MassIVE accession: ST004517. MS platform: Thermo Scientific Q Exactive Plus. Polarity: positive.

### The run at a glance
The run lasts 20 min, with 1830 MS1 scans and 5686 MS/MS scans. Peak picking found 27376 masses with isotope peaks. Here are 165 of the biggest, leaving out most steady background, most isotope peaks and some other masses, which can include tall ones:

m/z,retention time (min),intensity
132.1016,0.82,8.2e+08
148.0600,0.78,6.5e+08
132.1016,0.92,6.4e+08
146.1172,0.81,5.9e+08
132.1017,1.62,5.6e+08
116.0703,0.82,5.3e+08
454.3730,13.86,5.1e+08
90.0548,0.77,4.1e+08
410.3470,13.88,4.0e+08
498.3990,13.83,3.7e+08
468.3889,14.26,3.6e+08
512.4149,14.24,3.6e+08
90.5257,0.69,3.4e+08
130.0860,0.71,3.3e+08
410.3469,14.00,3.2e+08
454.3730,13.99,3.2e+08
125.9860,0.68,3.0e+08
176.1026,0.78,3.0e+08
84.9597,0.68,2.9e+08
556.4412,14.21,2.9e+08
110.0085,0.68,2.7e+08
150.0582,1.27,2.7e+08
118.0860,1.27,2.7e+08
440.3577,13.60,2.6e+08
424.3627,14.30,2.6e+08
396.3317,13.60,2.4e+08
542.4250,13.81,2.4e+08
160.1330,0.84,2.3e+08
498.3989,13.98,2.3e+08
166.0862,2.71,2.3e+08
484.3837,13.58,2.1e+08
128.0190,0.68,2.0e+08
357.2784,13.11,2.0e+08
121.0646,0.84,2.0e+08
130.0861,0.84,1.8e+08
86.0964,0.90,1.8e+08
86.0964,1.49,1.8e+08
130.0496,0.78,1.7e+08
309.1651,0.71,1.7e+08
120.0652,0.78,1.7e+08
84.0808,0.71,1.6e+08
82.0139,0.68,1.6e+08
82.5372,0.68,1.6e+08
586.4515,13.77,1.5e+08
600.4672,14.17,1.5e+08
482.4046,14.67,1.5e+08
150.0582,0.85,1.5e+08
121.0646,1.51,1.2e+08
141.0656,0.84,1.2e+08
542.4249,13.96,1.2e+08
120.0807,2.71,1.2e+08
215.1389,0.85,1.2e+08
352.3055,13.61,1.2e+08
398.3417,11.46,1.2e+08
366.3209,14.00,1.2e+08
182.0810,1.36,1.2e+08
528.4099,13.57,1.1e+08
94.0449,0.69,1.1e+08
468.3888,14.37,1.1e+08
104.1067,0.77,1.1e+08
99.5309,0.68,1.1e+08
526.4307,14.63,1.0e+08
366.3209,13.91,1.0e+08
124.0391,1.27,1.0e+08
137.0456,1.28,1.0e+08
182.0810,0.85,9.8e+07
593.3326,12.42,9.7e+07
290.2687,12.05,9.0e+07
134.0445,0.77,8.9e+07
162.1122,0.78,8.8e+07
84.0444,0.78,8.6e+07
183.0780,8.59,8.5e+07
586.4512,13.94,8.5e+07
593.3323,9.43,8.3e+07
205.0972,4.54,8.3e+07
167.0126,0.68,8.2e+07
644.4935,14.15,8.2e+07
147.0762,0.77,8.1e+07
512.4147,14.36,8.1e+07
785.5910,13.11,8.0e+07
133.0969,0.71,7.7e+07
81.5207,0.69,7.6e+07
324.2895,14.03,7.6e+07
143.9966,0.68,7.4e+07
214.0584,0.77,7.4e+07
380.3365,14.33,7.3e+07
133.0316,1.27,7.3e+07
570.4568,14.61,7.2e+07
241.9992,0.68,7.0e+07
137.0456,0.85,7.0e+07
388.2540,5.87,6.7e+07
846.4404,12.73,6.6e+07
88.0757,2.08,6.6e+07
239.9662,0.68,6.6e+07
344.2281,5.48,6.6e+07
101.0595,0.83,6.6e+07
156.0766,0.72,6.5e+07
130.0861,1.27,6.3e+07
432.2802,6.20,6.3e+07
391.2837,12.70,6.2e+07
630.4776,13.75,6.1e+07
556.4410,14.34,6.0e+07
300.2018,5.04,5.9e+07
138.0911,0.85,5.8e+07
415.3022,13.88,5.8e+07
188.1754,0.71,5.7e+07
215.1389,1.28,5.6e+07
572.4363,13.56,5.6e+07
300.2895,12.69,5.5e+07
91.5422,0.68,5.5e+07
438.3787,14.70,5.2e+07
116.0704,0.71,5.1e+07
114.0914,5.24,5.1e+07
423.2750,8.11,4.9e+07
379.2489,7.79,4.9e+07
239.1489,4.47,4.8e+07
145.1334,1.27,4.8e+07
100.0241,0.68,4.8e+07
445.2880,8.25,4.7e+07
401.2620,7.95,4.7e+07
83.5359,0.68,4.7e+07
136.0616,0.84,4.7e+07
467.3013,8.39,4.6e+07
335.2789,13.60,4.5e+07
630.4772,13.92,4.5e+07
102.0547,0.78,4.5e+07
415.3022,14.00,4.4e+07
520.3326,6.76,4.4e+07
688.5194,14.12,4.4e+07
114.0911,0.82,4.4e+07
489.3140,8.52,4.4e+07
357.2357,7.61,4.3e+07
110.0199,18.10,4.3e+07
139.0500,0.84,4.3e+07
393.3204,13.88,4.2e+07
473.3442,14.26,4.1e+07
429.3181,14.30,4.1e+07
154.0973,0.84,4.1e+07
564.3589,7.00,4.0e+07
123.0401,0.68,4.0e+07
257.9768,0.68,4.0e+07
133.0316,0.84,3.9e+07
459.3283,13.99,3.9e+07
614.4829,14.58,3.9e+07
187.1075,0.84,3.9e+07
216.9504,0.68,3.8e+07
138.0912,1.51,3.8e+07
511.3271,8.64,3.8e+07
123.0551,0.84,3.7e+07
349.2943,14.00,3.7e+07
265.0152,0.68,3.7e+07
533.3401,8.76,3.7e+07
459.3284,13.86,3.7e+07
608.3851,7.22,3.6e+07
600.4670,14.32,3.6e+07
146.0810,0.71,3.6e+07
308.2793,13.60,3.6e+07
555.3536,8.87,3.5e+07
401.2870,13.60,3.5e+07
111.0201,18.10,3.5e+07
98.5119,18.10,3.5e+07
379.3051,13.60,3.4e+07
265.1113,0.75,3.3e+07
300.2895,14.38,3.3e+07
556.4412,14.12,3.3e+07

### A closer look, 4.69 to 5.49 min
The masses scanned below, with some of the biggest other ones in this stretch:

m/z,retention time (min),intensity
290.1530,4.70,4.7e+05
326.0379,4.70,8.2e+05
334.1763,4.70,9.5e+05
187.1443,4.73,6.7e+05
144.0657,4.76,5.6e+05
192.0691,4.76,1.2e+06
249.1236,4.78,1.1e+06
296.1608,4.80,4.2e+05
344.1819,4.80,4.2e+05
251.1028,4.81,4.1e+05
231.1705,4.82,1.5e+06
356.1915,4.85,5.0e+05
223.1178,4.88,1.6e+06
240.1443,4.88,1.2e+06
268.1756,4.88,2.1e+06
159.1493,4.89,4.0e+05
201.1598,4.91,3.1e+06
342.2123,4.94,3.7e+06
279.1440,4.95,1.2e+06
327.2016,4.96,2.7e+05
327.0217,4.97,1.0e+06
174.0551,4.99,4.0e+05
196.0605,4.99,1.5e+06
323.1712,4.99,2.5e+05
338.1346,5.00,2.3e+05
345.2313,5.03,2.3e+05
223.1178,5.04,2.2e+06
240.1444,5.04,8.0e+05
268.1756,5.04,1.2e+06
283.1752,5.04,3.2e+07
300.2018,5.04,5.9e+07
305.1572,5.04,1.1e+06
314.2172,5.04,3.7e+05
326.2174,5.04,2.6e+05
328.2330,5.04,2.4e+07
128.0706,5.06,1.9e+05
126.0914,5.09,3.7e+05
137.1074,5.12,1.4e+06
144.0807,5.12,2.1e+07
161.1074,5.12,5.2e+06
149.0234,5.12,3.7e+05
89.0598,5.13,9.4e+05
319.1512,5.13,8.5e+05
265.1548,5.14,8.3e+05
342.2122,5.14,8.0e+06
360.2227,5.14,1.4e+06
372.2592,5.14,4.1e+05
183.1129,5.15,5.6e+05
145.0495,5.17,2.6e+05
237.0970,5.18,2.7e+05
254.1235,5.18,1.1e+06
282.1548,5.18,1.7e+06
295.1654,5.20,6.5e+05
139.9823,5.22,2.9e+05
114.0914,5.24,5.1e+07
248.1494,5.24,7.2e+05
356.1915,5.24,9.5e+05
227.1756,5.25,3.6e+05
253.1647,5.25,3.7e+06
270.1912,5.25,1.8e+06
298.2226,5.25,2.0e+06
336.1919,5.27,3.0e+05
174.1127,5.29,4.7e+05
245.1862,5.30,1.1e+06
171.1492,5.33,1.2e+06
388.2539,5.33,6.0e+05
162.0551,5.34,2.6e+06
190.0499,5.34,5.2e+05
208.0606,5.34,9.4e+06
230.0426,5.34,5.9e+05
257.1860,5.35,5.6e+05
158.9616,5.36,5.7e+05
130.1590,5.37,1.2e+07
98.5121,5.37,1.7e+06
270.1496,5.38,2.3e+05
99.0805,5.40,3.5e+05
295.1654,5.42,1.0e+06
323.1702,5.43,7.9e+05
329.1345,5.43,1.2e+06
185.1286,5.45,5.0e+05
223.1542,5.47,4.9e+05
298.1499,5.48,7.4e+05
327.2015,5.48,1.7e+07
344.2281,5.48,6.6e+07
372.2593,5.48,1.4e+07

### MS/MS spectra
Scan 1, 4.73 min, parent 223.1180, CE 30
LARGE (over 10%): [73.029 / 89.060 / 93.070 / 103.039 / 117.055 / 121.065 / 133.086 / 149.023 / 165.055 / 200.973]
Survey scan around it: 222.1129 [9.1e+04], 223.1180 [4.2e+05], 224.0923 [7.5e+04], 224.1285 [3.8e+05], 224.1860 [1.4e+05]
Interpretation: Likely 2-[2-[2-(2-hydroxyethoxy)ethoxy]ethoxy]ethyl formate, O=COCCOCCOCCOCCO (C9H18O6, [M+H]+). Estimated probability 0.71.
Possible structures for C9H18O6 [M+H]+ (probability):
- 2-[2-[2-(2-hydroxyethoxy)ethoxy]ethoxy]ethyl formate, O=COCCOCCOCCOCCO (71%)
- not listed (29%)
Fragment ions:
- 121.065: C8H9O+
- 117.055: C5H9O3+
- 103.039: C4H7O3+
- 93.070: C7H9+
- 89.060: C4H9O2+ (*CCOCCO)
- 73.029: C3H5O2+

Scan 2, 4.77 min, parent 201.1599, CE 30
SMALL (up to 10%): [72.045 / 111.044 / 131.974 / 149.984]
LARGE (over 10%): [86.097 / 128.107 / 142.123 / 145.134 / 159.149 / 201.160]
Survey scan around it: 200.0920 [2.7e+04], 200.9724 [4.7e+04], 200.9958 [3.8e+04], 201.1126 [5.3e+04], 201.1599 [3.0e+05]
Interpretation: [M+H]+ of C10H20N2O2; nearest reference CCC(=O)NCCCCCNC(C)=O, or a close isomer.
Fragment ions:
- 201.160: precursor
- 159.149: C8H19N2O+
- 145.134: C7H17N2O+
- 142.123: C8H16NO+
- 128.107: C7H14NO+
- 86.097: C5H12N+
- 72.045: C3H6NO+

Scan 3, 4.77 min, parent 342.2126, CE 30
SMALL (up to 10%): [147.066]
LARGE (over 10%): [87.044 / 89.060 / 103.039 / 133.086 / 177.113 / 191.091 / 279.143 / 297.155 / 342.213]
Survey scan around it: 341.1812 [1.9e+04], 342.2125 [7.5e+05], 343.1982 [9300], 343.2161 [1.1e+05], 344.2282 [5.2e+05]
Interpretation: Tentatively CCOC(=O)COCCOCCOCCOCCOCCO or a related isomer (C14H28O8, [M+NH4]+). Estimated probability 0.51.
Possible structures for C14H28O8 [M+NH4]+ (probability):
- CCOC(=O)COCCOCCOCCOCCOCCO (42%)
- not listed (58%)
Fragment ions:
- 342.213: precursor
- 297.155: C12H25O8+
- 279.143: C12H23O7+
- 177.113: C8H17O4+
- 147.066: C6H11O4+
- 103.039: C4H7O3+
- 89.060: C4H9O2+
- 87.044: C4H7O2+

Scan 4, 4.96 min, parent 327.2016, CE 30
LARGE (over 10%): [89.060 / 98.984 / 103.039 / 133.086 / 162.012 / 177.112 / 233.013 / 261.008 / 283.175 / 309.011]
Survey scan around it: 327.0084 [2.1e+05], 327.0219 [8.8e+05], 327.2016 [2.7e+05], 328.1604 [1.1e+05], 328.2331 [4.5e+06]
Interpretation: Best ion formula, uncertain: C14H31O8+. Much of the strong signal is not assigned to this ion. The spectrum may be mixed.

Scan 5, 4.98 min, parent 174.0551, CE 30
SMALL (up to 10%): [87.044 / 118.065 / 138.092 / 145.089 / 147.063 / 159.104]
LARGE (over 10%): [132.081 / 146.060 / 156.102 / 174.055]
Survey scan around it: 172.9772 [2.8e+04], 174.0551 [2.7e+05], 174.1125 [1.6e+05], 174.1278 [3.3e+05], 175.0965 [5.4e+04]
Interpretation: Best ion formula, uncertain: C10H8NO2+. This spectrum alone may not be enough to confirm it. Estimated probability 0.84. The spectrum may be mixed.
Possible structures for C10H7NO2 [M+H]+ (probability):
- 2-quinolinecarboxylic acid, O=C(O)c1ccc2ccccc2n1 (51%)
- not listed (49%)
Fragment ions:
- 174.055: precursor
- 146.060: C9H8NO+
- 118.065: C8H8N+

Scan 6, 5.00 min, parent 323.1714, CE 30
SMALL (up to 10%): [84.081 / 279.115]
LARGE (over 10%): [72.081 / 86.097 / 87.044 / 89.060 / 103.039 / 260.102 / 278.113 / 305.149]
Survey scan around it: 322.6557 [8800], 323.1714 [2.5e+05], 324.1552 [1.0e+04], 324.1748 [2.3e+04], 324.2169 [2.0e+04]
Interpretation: Precursor loses C2H7N to 278.113. Tentative formulas, best first: C15H23N4O4+ 0.80. The first would be C15H22N4O4 as [M+H]+. Under C15H23N4O4+: fragments: 278.113 C13H16N3O4+, 260.102 C13H14N3O3+, 103.039 C4H7O3+, 87.044 C4H7O2+, 86.097 C5H12N+, 84.081 C5H10N+, 72.081 C4H10N+.

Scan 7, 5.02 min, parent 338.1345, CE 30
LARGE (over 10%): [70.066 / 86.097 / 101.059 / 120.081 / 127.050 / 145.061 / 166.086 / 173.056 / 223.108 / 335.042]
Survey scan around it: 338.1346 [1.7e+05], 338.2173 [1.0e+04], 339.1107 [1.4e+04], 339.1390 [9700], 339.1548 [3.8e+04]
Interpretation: Tentatively Asp-Gly-Phe, NC(CC(=O)O)C(=O)NCC(=O)NC(Cc1ccccc1)C(=O)O or a related isomer (C15H19N3O6, [M+H]+). Estimated probability 0.61.
Fragment ions:
- 223.108: C11H15N2O3+
- 173.056: C6H9N2O4+
- 166.086: C9H12NO2+
- 145.061: C5H9N2O3+
- 127.050: C5H7N2O2+
- 120.081: C8H10N+
- 101.059: C5H9O2+
- 86.097: C5H12N+
- 70.066: C4H8N+

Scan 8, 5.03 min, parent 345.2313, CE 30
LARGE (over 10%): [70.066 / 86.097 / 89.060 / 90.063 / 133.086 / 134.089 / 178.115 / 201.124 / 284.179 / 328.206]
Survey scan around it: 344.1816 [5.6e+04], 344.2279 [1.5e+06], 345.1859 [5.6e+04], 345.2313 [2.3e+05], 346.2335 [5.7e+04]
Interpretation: Ion formula C14H34NO8+; adduct and structure open. Estimated probability 0.98. Class: Organooxygen compounds. The selected precursor is its M+1 isotope peak.

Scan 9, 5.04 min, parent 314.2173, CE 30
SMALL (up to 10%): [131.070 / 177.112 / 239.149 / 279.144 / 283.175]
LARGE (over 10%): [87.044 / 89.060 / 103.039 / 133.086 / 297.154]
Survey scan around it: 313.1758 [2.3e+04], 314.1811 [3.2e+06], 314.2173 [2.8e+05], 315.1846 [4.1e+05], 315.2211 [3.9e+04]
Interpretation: Best ion formula, uncertain: C13H32NO7+. Estimated probability 0.59. The spectrum may be mixed.
Fragment ions:
- 283.175: C12H27O7+
- 239.149: C10H23O6+
- 131.070: C6H11O3+
- 103.039: C4H7O3+
- 89.060: C4H9O2+
- 87.044: C4H7O2+

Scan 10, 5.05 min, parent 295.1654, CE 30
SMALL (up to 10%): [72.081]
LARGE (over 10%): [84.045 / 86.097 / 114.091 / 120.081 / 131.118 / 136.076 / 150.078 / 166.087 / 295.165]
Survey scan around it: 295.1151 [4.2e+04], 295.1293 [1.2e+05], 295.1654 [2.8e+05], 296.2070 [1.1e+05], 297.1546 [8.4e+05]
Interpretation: C15H23N2O4+; most likely C15H22N2O4 as [M+H]+. No structure assigned. Estimated probability 0.96.
Possible structures for C15H22N2O4 [M+H]+ (probability):
- H-Tyr-Ile-OH, CCC(C)C(NC(=O)C(N)Cc1ccc(O)cc1)C(=O)O (14%)
- H-Tyr-Leu-OH, CC(C)CC(NC(=O)C(N)Cc1ccc(O)cc1)C(=O)O (13%)
- not listed (73%)
Fragment ions:
- 295.165: precursor
- 166.087: C9H12NO2+
- 136.076: C8H10NO+
- 131.118: C6H15N2O+
- 120.081: C8H10N+
- 114.091: C6H12NO+
- 86.097: C5H12N+
- 84.045: C4H6NO+
- 72.081: C4H10N+

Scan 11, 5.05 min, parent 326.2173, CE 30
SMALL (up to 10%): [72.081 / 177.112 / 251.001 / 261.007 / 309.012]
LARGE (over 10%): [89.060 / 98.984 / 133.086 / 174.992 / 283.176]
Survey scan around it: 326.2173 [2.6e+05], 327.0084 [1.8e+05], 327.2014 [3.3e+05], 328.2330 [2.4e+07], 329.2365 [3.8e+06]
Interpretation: Best ion formula, uncertain: C14H32NO7+. Much of the strong signal is not assigned to this ion.

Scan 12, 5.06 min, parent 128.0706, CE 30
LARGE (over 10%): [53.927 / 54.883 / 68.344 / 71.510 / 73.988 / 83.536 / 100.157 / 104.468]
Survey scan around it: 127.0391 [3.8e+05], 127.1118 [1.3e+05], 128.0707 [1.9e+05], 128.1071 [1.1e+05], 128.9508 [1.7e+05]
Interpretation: Best ion formula, uncertain: C6H10NO2+. This ion alone may not settle the call. Much of the strong signal is not assigned to this ion.

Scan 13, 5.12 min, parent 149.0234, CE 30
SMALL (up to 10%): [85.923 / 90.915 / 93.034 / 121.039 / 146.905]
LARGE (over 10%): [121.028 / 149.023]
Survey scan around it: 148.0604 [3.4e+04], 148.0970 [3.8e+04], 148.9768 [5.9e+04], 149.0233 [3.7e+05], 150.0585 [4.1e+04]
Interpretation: Ion formula C8H5O3+; adduct and structure open. Possibly formed in the source. Estimated probability 1.00.
Fragment ions:
- 149.023: precursor
- 121.028: C7H5O2+
- 93.034: C6H5O+

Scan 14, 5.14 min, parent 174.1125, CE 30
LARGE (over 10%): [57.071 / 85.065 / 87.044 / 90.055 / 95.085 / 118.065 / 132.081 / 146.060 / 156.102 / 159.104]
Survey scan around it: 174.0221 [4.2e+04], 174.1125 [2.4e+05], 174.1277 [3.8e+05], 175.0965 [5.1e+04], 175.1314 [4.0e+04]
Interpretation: Ion formula C8H16NO3+; adduct and structure open. Estimated probability 0.99.
Possible structures for C8H15NO3 [M+H]+ (probability):
- swainsonine, OC1CN2CCCC(O)C2C1O (12%)
- N-(2-hydroxy-3-oxopropyl)-2-methylbutanamide, CCC(C)C(=O)NCC(O)C=O (7%)
- not listed (81%)
Fragment ions:
- 156.102: C8H14NO2+
- 95.085: C7H11+
- 90.055: C3H8NO2+
- 87.044: C4H7O2+
- 85.065: C5H9O+
- 57.071: C4H9+

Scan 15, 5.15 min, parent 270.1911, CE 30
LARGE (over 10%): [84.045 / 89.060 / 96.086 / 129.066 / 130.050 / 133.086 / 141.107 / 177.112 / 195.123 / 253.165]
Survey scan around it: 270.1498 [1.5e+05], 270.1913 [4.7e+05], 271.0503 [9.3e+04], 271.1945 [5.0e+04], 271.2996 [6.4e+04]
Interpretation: Ion formula C11H28NO6+; adduct and structure open. Estimated probability 0.97.
Fragment ions:
- 253.165: C11H25O6+
- 195.123: C8H19O5+
- 177.112: C8H17O4+
- 89.060: C4H9O2+

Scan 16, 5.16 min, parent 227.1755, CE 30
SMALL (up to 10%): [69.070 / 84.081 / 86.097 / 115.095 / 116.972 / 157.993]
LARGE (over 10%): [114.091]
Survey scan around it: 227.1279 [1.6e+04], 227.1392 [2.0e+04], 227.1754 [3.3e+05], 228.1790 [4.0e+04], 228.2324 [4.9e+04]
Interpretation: Ion formula C12H23N2O2+; adduct and structure open. Estimated probability 0.99.
Fragment ions:
- 114.091: C6H12NO+
- 86.097: C5H12N+

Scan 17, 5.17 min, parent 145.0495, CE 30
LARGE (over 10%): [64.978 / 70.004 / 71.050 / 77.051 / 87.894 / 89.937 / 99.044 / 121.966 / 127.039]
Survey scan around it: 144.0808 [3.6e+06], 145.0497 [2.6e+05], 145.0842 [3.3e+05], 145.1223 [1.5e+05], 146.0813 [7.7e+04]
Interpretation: Ion formula C6H9O4+; adduct and structure open. Estimated probability 1.00.
Fragment ions:
- 127.039: C6H7O3+
- 99.044: C5H7O2+
- 71.050: C4H7O+

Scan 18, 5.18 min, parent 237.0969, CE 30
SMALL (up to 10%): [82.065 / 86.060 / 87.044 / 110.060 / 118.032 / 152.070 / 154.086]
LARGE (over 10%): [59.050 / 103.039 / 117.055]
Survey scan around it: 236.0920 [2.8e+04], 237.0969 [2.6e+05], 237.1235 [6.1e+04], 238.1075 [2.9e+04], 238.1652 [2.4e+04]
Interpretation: C9H17O7+; most likely C9H16O7 as [M+H]+. No structure assigned. Estimated probability 0.73. Class: Carboxylic acids and derivatives.
Fragment ions:
- 117.055: C5H9O3+
- 103.039: C4H7O3+
- 59.050: C3H7O+

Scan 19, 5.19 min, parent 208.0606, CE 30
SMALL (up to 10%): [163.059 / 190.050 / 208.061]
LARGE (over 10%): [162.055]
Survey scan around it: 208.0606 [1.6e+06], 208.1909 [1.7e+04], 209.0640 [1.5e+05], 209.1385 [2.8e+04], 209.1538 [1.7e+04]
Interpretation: C10H10NO4+; most likely C10H9NO4 as [M+H]+. No structure assigned. Estimated probability 0.98.
Possible structures for C10H9NO4 [M+H]+ (probability):
- 2-(6-hydroxy-2-oxo-1,3-dihydroindol-3-yl)acetic acid, O=C(O)CC1C(=O)Nc2cc(O)ccc21 (8%)
- 2-(7-hydroxy-2-oxo-1,3-dihydroindol-3-yl)acetic acid, O=C(O)CC1C(=O)Nc2c(O)cccc21 (7%)
- 2-(5-hydroxy-2-oxo-1,3-dihydroindol-3-yl)acetic acid, O=C(O)CC1C(=O)Nc2ccc(O)cc21 (in silico) (5%)
- not listed (80%)
Fragment ions:
- 208.061: precursor
- 190.050: C10H8NO3+
- 162.055: C9H8NO2+

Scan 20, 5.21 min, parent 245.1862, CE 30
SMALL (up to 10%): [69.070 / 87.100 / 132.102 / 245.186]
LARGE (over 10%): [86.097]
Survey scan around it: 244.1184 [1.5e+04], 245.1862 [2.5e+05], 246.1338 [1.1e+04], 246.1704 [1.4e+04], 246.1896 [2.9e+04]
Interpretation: C12H25N2O3+; most likely C12H24N2O3 as [M+H]+. No structure assigned. Estimated probability 1.00. Class: Carboxylic acids and derivatives.
Possible structures for C12H24N2O3 [M+H]+ (probability):
- Isoleucylisoleucine, CCC(C)C(N)C(=O)NC(C(=O)O)C(C)CC (6%)
- Leucylleucine, CC(C)CC(N)C(=O)NC(CC(C)C)C(=O)O (5%)
- H-Leu-Ile-OH, CCC(C)C(NC(=O)C(N)CC(C)C)C(=O)O (5%)
- H-Ile-Leu-OH, CCC(C)C(N)C(=O)NC(CC(C)C)C(=O)O (4%)
- not listed (80%)
Fragment ions:
- 245.186: precursor
- 132.102: C6H14NO2+
- 86.097: C5H12N+
- 69.070: C5H9+

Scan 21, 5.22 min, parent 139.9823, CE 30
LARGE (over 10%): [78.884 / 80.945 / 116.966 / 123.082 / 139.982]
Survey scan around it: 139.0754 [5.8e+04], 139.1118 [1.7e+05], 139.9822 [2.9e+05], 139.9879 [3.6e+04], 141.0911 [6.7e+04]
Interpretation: Likely inorganic or metal-containing ion. Estimated probability 0.65.

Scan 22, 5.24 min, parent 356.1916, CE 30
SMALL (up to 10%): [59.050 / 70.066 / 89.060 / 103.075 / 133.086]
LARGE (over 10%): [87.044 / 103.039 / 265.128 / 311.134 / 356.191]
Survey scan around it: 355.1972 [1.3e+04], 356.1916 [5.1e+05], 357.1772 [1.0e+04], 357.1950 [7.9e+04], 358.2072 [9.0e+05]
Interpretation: Ion formula C14H30NO9+; adduct and structure open. Estimated probability 0.95.
Fragment ions:
- 356.191: precursor
- 311.134: C12H23O9+
- 265.128: C11H21O7+
- 103.075: C5H11O2+
- 103.039: C4H7O3+
- 89.060: C4H9O2+
- 87.044: C4H7O2+
- 59.050: C3H7O+

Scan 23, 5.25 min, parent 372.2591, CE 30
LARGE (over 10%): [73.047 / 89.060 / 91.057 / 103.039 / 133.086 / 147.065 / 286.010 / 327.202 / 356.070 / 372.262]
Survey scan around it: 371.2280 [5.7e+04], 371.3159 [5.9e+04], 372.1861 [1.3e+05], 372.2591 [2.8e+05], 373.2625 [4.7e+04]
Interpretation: Best ion formula, uncertain: C16H38NO8+. Estimated probability 0.51.
Fragment ions:
- 372.262: precursor
- 327.202: C14H31O8+
- 147.065: C6H11O4+
- 103.039: C4H7O3+
- 89.060: C4H9O2+

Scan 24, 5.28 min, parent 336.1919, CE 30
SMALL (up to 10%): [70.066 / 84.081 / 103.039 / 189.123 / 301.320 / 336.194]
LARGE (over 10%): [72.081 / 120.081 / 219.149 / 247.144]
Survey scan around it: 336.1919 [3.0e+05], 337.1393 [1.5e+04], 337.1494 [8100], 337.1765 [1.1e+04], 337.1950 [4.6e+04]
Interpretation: C17H26N3O4+; most likely C17H25N3O4 as [M+H]+. No structure assigned. Estimated probability 0.98.
Possible structures for C17H25N3O4 [M+H]+ (probability):
- Phe-Val-Ala, CC(NC(=O)C(NC(=O)C(N)Cc1ccccc1)C(C)C)C(=O)O (45%)
- Phe-Ala-Val, CC(NC(=O)C(N)Cc1ccccc1)C(=O)NC(C(=O)O)C(C)C (8%)
- not listed (47%)
Fragment ions:
- 336.194: precursor
- 247.144: C14H19N2O2+
- 219.149: C13H19N2O+
- 189.123: C8H17N2O3+
- 120.081: C8H10N+
- 103.039: C4H7O3+
- 72.081: C4H10N+
- 70.066: C4H8N+

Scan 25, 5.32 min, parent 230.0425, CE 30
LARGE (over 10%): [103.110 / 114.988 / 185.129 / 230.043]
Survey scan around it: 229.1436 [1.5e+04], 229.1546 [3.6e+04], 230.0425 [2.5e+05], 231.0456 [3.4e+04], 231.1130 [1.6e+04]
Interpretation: Comes out with scan 19, and together they fit one molecule, C10H9NO4, as [M+H]+ there and [M+Na]+ here. The ion is then C10H9NNaO4+.

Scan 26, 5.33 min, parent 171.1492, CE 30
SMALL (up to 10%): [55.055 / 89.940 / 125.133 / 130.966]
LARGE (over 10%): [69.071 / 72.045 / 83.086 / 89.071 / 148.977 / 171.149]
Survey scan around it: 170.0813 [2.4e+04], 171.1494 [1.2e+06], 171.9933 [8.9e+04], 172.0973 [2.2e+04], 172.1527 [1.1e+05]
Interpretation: C9H19N2O+; most likely C9H18N2O as [M+H]+. No structure assigned. Estimated probability 0.88.
Possible structures for C9H18N2O [M+H]+ (probability):
- 3-Cyclohexyl-1,1-dimethylurea, CN(C)C(=O)NC1CCCCC1 (27%)
- not listed (73%)
Fragment ions:
- 171.149: precursor
- 89.071: C3H9N2O+
- 83.086: C6H11+
- 72.045: C3H6NO+
- 69.071: C5H9+
- 55.055: C4H7+

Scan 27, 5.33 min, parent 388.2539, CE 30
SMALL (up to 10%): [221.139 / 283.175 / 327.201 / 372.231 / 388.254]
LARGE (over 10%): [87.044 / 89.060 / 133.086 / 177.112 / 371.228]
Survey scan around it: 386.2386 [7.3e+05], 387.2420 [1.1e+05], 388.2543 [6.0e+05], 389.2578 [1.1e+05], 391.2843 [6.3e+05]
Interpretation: C16H34O9, seen as [M+NH4]+; assigned to Octaethylene glycol, OCCOCCOCCOCCOCCOCCOCCOCCO. Estimated probability 0.91.
Possible structures for C16H34O9 [M+NH4]+ (probability):
- Octaethylene glycol, OCCOCCOCCOCCOCCOCCOCCOCCO (91%)
- not listed (9%)
Fragment ions:
- 388.254: precursor
- 371.228: C16H35O9+
- 327.201: C14H31O8+ (*OCCOCCOCCOCCOCCOCCOCCO)
- 283.175: C12H27O7+ (*OCCOCCOCCOCCOCCOCCO)
- 177.112: C8H17O4+ (*CCOCCOCCOCCO)
- 89.060: C4H9O2+ (*CCOCCO)
- 87.044: C4H7O2+

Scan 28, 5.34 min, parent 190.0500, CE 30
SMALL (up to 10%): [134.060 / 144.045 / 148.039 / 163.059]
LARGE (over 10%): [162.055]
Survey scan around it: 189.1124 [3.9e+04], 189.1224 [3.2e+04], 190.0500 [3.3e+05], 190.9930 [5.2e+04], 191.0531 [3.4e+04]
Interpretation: Appears at about the same time as scan 19, and together they fit one molecule, C10H9NO4, as [M+H]+ there and [M+H-H2O]+ here. Going by this scan only: Tentatively Kynurenic acid, O=C(O)c1cc(=O)c2ccccc2[nH]1 or a related isomer (C10H7NO3, [M+H]+). Estimated probability 0.53.
Possible structures for C10H7NO3 [M+H]+ (probability):
- Kynurenic acid, O=C(O)c1cc(=O)c2ccccc2[nH]1 (42%)
- 8-hydroxy-2-quinolinecarboxylic acid, O=C(O)c1ccc2cccc(O)c2n1 (5%)
- not listed (53%)
Fragment ions:
- 162.055: C9H8NO2+

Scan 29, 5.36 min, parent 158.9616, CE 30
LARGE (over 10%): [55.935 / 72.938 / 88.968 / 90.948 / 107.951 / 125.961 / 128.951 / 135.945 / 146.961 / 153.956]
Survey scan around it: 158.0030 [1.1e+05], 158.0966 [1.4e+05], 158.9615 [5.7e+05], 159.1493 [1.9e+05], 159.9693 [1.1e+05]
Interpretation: Likely salt cluster ion. Estimated probability 0.80.

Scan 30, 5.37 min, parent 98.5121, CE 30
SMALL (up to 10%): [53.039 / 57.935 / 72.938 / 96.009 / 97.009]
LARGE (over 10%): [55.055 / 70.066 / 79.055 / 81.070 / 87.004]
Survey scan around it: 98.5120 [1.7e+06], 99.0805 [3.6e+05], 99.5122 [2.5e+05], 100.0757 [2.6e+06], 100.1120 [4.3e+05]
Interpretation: Unassigned.

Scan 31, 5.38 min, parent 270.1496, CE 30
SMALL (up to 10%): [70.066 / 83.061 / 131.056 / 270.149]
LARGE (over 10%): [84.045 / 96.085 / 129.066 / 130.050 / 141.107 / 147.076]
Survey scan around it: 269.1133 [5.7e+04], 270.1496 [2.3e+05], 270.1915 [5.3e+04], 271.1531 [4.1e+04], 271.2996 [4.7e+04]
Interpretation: Precursor loses C5H7NO3 to 141.107. Fragments with one fitting formula: 84.045 C4H6NO+, 83.061 C4H7N2+. Often a marker: 84.045 (glutamate or glutamine fragment); isomers are possible.

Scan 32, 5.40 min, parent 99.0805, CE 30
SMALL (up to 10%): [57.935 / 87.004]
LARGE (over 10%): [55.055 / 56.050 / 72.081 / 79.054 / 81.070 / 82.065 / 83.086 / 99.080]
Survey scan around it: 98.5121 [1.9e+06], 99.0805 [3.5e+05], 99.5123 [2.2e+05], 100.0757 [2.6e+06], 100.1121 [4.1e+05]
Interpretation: C6H11O+; most likely C6H10O as [M+H]+. No structure assigned. The spectrum may be mixed.

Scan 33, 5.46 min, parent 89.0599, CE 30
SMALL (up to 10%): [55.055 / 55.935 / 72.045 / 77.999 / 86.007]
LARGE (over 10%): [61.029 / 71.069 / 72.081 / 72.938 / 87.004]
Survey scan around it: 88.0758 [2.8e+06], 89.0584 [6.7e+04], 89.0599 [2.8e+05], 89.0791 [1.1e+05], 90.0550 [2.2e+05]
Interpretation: Ion formula C4H9O2+; adduct and structure open. This scan alone may not settle the call. Much of the strong signal is not assigned to this ion. The spectrum may be mixed.

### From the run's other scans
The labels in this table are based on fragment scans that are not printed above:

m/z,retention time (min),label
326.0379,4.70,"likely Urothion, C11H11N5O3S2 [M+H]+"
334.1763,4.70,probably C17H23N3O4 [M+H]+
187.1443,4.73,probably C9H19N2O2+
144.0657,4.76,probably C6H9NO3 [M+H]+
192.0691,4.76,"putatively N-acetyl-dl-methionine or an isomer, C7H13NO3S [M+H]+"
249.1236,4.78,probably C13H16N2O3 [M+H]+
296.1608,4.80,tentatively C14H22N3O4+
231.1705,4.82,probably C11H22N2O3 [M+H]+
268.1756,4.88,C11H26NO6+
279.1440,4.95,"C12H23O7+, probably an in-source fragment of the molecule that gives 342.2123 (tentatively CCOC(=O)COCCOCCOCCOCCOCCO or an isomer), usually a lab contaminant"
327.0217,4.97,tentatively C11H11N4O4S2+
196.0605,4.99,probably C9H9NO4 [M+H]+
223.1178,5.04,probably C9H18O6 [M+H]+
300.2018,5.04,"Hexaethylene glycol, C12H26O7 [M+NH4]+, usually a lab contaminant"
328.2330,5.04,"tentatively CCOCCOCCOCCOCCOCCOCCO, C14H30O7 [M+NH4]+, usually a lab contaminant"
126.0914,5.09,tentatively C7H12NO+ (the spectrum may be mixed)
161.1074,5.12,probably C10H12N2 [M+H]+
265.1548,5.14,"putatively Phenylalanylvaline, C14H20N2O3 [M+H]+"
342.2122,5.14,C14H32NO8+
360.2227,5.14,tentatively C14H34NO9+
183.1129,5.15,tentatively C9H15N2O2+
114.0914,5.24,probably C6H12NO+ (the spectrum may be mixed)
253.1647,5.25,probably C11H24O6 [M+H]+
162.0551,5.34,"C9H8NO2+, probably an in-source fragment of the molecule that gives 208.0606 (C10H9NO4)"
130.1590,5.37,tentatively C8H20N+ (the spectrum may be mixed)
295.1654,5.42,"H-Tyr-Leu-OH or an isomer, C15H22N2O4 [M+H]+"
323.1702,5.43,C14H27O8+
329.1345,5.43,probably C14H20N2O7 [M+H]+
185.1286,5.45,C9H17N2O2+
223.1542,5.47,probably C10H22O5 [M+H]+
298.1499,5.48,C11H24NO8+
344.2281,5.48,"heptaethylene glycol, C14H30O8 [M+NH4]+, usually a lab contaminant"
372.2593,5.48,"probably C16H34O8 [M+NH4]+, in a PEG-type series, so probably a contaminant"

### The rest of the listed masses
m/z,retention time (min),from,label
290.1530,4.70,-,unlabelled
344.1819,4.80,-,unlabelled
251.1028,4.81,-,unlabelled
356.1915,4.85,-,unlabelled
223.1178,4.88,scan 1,"likely 2-[2-[2-(2-hydroxyethoxy)ethoxy]ethoxy]ethyl formate, C9H18O6 [M+H]+, usually a lab contaminant"
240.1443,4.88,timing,"probably [M+NH4]+ of the molecule that gives 223.1178 (C9H18O6), usually a lab contaminant"
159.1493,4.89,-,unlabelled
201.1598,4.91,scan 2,"tentatively CCC(=O)NCCCCCNC(C)=O or an isomer, C10H20N2O2 [M+H]+"
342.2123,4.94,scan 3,"tentatively CCOC(=O)COCCOCCOCCOCCOCCO or an isomer, C14H28O8 [M+NH4]+, usually a lab contaminant"
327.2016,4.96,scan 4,tentatively C14H31O8+ (the spectrum may be mixed)
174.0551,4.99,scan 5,tentatively C10H8NO2+ (the spectrum may be mixed)
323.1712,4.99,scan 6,unlabelled
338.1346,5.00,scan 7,"tentatively Asp-Gly-Phe or an isomer, C15H19N3O6 [M+H]+"
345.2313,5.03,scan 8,perhaps an isotope peak of C14H34NO8+
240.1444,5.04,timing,probably [M+NH4]+ of the molecule that gives 223.1178 (C9H18O6)
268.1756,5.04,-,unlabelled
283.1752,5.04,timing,"probably [M+H]+ of the molecule that gives 300.2018 (Hexaethylene glycol), usually a lab contaminant"
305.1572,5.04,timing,"probably [M+Na]+ of the molecule that gives 300.2018 (Hexaethylene glycol), usually a lab contaminant"
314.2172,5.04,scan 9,tentatively C13H32NO7+ (the spectrum may be mixed)
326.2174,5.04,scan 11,tentatively C14H32NO7+ (the spectrum may be mixed)
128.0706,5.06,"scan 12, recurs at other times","tentatively C6H10NO2+ (the spectrum may be mixed) (perhaps background, or a peak's tail)"
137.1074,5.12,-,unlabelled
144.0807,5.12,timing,probably [M+H-NH3]+ of the molecule that gives 161.1074 (C10H12N2)
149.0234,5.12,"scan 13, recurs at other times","C8H5O3+ (perhaps background, or a peak's tail)"
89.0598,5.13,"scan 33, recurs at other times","probably C4H9O2+ (the spectrum may be mixed) (perhaps background, or a peak's tail)"
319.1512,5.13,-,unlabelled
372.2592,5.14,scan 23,tentatively C16H38NO8+
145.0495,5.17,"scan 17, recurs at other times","C6H9O4+ (perhaps background, or a peak's tail)"
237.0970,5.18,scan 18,probably C9H16O7 [M+H]+
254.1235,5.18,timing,probably [M+NH4]+ of the molecule that gives 237.0970 (C9H16O7)
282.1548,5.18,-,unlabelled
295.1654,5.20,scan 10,probably C15H22N2O4 [M+H]+
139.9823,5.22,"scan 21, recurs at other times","probably an inorganic or metal-containing ion (perhaps background, or a peak's tail)"
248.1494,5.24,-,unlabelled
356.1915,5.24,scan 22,C14H30NO9+
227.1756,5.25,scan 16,C12H23N2O2+
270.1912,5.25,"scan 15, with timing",probably [M+NH4]+ of the molecule that gives 253.1647 (C11H24O6)
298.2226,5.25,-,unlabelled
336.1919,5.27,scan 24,probably C17H25N3O4 [M+H]+
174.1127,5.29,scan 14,C8H16NO3+
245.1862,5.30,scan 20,probably C12H24N2O3 [M+H]+
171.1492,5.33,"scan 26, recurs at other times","probably C9H18N2O [M+H]+ (perhaps background, or a peak's tail)"
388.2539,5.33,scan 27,"Octaethylene glycol, C16H34O9 [M+NH4]+, usually a lab contaminant"
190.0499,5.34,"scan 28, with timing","tentatively Kynurenic acid or an isomer, C10H7NO3 [M+H]+, though it may just be [M+H-H2O]+ of the molecule that gives 208.0606 (C10H9NO4)"
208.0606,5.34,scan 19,probably C10H9NO4 [M+H]+
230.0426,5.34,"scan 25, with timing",probably [M+Na]+ of the molecule that gives 208.0606 (C10H9NO4)
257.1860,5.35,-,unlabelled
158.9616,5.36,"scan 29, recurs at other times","probably a salt cluster ion (perhaps background, or a peak's tail)"
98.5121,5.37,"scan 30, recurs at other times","unlabelled (perhaps background, or a peak's tail)"
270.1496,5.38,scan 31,unlabelled
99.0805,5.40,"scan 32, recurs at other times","probably C6H10O [M+H]+ (the spectrum may be mixed) (perhaps background, or a peak's tail)"
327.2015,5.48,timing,"probably [M+H]+ of the molecule that gives 344.2281 (heptaethylene glycol), usually a lab contaminant"

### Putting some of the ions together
- At 4.88 min, 2 masses probably come from one molecule, likely 2-[2-[2-(2-hydroxyethoxy)ethoxy]ethoxy]ethyl formate (C9H18O6), usually a lab contaminant: 223.1178 [M+H]+ and 240.1443 [M+NH4]+.
- At 4.94 min, 2 masses probably come from one molecule, tentatively CCOC(=O)COCCOCCOCCOCCOCCO or an isomer (C14H28O8), usually a lab contaminant: 342.2123 [M+NH4]+ and 279.1440 fragment.
- At 5.04 min, 3 masses probably come from one molecule, Hexaethylene glycol (C12H26O7), usually a lab contaminant: 300.2018 [M+NH4]+, 283.1752 [M+H]+ and 305.1572 [M+Na]+.
- At 5.04 min, 2 masses probably come from one molecule, C9H18O6: 223.1178 [M+H]+ and 240.1444 [M+NH4]+.
- At 5.12 min, 2 masses probably come from one molecule, C10H12N2: 161.1074 [M+H]+ and 144.0807 [M+H-NH3]+.
- At 5.18 min, 2 masses probably come from one molecule, C9H16O7: 237.0970 [M+H]+ and 254.1235 [M+NH4]+.
- At 5.25 min, 2 masses probably come from one molecule, C11H24O6: 253.1647 [M+H]+ and 270.1912 [M+NH4]+.
- At 5.34 min, 3 masses probably come from one molecule, C10H9NO4: 208.0606 [M+H]+, 230.0426 [M+Na]+ and 162.0551 fragment.
- At 5.48 min, 2 masses probably come from one molecule, heptaethylene glycol (C14H30O8), usually a lab contaminant: 344.2281 [M+NH4]+ and 327.2015 [M+H]+.